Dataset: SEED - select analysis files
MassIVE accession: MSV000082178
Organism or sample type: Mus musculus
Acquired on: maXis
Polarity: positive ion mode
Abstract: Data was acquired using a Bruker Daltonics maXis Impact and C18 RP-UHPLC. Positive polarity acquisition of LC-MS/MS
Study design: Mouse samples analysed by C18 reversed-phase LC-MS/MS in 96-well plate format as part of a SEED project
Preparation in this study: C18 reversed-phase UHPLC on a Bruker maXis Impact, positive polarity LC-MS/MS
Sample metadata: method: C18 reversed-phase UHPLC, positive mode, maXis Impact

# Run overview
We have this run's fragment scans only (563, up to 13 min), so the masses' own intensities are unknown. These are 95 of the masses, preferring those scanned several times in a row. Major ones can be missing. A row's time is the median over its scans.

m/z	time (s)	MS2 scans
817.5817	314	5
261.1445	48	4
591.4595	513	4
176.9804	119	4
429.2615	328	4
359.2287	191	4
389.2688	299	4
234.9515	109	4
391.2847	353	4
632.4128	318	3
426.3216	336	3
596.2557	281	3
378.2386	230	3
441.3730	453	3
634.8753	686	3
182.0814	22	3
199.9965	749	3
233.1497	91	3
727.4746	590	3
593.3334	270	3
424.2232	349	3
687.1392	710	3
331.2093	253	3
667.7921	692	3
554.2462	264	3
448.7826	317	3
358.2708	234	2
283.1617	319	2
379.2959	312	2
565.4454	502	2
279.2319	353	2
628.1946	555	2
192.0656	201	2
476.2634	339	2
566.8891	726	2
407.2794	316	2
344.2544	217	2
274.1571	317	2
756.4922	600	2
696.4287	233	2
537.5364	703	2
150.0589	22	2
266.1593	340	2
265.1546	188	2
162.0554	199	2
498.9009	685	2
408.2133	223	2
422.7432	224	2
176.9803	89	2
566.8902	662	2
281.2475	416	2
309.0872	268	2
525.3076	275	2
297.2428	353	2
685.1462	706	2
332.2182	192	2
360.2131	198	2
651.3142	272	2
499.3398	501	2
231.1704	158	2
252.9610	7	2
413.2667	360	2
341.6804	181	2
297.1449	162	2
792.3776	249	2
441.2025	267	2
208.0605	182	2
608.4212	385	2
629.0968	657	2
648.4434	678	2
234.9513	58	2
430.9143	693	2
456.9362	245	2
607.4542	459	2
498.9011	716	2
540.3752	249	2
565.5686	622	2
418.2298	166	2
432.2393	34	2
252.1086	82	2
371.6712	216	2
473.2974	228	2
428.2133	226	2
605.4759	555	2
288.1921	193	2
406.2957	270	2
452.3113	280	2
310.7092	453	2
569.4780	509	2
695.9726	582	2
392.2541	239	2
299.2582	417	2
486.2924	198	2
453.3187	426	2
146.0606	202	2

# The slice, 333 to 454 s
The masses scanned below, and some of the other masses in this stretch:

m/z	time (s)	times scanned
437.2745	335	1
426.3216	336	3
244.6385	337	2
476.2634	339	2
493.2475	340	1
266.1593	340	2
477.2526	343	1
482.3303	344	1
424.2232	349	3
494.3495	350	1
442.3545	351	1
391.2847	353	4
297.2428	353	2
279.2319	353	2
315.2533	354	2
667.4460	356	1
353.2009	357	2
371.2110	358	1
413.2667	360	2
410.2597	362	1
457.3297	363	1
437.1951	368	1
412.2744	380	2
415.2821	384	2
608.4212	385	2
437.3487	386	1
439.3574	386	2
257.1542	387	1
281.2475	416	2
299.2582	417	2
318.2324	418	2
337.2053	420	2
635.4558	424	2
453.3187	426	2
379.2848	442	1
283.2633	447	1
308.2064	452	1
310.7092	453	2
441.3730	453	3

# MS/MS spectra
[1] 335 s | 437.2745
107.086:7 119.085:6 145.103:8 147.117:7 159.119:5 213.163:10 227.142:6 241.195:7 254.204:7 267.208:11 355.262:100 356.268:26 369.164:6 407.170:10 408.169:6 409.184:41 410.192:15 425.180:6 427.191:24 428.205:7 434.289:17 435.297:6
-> Fragments with one fitting formula: 147.117 C11H15+, 107.086 C8H11+.

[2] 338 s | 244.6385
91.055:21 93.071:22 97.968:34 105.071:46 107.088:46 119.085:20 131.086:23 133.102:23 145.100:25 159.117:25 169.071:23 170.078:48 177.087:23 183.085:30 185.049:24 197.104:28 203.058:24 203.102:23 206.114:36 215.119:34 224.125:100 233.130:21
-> No confident match or formula.

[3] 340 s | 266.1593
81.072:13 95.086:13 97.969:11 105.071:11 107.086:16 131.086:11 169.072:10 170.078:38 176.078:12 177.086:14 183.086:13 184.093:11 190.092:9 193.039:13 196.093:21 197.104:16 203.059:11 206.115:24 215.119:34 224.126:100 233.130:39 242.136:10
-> Fragments with one fitting formula: 131.086 C10H11+, 107.086 C8H11+, 95.086 C7H11+.

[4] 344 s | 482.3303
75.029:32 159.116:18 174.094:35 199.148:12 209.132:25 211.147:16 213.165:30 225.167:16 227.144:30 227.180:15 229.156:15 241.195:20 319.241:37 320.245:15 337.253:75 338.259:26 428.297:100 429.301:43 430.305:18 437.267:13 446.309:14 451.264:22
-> Precursor loses 2 H2O to 446.309.

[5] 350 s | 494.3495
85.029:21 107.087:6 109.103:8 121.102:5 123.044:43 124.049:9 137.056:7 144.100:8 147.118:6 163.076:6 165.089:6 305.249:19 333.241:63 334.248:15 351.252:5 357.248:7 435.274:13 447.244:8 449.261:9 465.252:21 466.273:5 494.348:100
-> Tentative composition C28H48NO6+.

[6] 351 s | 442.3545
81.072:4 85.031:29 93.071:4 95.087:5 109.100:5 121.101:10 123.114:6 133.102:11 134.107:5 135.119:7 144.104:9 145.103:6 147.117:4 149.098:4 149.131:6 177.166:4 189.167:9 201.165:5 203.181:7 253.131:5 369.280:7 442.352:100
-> Fragments with one fitting formula: 147.117 C11H15+, 133.102 C10H13+, 121.101 C9H13+, 93.071 C7H9+.

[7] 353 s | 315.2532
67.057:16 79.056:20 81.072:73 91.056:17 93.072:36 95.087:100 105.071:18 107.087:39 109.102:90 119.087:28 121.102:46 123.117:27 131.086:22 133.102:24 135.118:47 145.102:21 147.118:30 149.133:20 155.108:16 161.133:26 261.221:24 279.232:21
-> Precursor loses 2 H2O to 279.232. C18H35O4+; most likely C18H34O4 as [M+H]+. No structure assigned. Estimated probability 0.90.
Candidates for C18H34O4 [M+H]+, with the chance of each: 11% 18-hydroxy-(9,10)-epoxy-octadecanoate, O=C(O)CCCCCCCC1OC1CCCCCCCCO; 89% something else

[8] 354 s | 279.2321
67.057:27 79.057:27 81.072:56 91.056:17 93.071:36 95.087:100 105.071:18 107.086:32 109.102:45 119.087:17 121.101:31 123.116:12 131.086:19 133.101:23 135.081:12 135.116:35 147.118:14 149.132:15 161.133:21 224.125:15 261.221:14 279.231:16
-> Elutes with scan 7, and the two masses fit one molecule, C18H34O4, as [M+H]+ there and [M+H-2H2O]+ here. The ion is then C18H31O2+.

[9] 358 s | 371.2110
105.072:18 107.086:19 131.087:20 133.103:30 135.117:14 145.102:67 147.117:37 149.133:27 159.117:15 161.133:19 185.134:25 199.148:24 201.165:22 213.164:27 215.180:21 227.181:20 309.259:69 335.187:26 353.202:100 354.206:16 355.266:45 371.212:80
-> Precursor loses H2O to 353.202. Fragments with one fitting formula: 149.133 C11H17+, 147.117 C11H15+, 145.102 C11H13+, 131.087 C10H11+, 107.086 C8H11+.

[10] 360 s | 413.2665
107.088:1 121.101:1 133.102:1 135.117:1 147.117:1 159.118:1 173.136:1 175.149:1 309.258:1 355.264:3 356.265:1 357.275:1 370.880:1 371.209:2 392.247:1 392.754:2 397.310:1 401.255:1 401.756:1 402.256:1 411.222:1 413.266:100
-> Tentatively 12-Ketolithocholic acid, CC(CCC(=O)O)C1CCC2C3CCC4CC(O)CCC4(C)C3CC(=O)C12C (C24H38O4, [M+Na]+).

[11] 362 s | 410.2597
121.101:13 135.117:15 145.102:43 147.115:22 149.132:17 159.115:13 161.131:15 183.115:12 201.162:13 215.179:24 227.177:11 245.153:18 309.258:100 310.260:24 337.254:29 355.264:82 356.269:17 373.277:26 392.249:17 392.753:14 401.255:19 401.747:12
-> Fragments with one fitting formula: 149.132 C11H17+, 145.102 C11H13+, 135.117 C10H15+, 121.101 C9H13+.

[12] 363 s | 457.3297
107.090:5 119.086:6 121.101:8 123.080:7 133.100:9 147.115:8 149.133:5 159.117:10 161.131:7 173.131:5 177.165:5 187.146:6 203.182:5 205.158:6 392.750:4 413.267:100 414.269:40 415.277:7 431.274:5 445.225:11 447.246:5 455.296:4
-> Tentative composition C29H45O4+. A better scan would help confirm this.

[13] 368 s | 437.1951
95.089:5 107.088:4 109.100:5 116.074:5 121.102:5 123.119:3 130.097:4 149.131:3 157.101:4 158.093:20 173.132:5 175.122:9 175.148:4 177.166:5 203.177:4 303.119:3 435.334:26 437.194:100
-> Tentative composition C24H30NaO6+. A better scan would help confirm this.

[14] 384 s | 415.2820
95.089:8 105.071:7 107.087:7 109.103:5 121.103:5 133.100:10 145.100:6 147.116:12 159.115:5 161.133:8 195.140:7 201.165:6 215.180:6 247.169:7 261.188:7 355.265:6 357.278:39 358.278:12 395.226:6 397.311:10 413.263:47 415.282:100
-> Composition C24H40NaO4+; not identified further. A better scan would help confirm this.

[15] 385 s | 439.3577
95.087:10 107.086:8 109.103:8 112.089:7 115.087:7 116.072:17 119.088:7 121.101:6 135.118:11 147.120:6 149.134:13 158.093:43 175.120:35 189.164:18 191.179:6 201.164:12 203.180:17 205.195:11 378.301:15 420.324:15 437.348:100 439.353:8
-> Composition C30H47O2+; not identified further. A better scan would help confirm this. Much of the strong signal is not assigned to this ion.

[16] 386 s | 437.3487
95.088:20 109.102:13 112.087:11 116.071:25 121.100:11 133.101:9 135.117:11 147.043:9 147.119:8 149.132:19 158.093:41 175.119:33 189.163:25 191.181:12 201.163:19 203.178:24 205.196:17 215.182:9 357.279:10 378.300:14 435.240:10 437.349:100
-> Likely the lipid FA 18:2 amide of arginine (C24H44N4O3, [M+H]+).

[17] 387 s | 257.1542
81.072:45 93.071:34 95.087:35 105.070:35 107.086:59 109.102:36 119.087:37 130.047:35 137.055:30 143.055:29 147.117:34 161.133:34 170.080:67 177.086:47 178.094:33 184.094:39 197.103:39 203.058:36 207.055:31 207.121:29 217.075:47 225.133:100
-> Fragments with one fitting formula: 161.133 C12H17+, 147.117 C11H15+, 107.086 C8H11+, 105.070 C8H9+.

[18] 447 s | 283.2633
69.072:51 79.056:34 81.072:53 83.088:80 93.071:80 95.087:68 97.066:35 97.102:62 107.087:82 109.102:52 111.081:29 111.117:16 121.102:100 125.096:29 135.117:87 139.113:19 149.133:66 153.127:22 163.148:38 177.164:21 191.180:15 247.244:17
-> Composition C18H35O2+; not identified further. A better scan would help confirm this. Estimated probability 0.98.

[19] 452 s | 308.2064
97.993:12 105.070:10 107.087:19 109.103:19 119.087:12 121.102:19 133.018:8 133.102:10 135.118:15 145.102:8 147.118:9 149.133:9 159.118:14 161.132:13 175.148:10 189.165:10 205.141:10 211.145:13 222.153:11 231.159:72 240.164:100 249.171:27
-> Fragments with one fitting formula: 159.118 C12H15+, 135.118 C10H15+, 133.102 C10H13+, 121.102 C9H13+, 105.070 C8H9+.

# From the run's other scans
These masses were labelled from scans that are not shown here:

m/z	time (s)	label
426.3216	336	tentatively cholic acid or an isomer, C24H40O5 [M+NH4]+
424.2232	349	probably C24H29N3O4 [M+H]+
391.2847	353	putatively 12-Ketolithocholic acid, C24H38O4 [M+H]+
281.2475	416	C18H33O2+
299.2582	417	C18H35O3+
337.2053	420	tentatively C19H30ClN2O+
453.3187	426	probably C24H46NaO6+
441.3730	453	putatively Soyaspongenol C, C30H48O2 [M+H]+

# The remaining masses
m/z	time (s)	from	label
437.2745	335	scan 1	unknown
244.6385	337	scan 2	unknown
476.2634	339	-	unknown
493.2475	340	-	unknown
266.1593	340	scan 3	unknown
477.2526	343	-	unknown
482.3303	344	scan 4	unknown
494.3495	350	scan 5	tentatively C28H48NO6+
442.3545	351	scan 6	unknown
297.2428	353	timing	probably [M+H-H2O]+ of the molecule that gives 315.2533 (C18H34O4)
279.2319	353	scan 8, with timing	probably [M+H-2H2O]+ of the molecule that gives 315.2533 (C18H34O4)
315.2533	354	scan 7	probably C18H34O4 [M+H]+
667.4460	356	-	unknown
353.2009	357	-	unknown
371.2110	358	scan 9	unknown
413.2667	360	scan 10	tentatively 12-Ketolithocholic acid, C24H38O4 [M+Na]+
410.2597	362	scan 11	unknown
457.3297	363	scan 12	tentatively C29H45O4+
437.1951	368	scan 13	tentatively C24H30NaO6+
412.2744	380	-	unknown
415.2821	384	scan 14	probably C24H40NaO4+
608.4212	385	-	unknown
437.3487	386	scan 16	likely FA 18:2 amide of arginine, C24H44N4O3 [M+H]+
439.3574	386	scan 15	probably C30H47O2+ (the spectrum may be mixed)
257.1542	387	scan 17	unknown
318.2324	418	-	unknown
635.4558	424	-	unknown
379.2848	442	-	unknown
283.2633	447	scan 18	probably C18H35O2+
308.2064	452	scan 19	unknown
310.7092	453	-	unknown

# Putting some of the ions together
- At 354 s, 3 masses probably come from one molecule, C18H34O4: 315.2533 [M+H]+, 297.2428 [M+H-H2O]+ and 279.2319 [M+H-2H2O]+.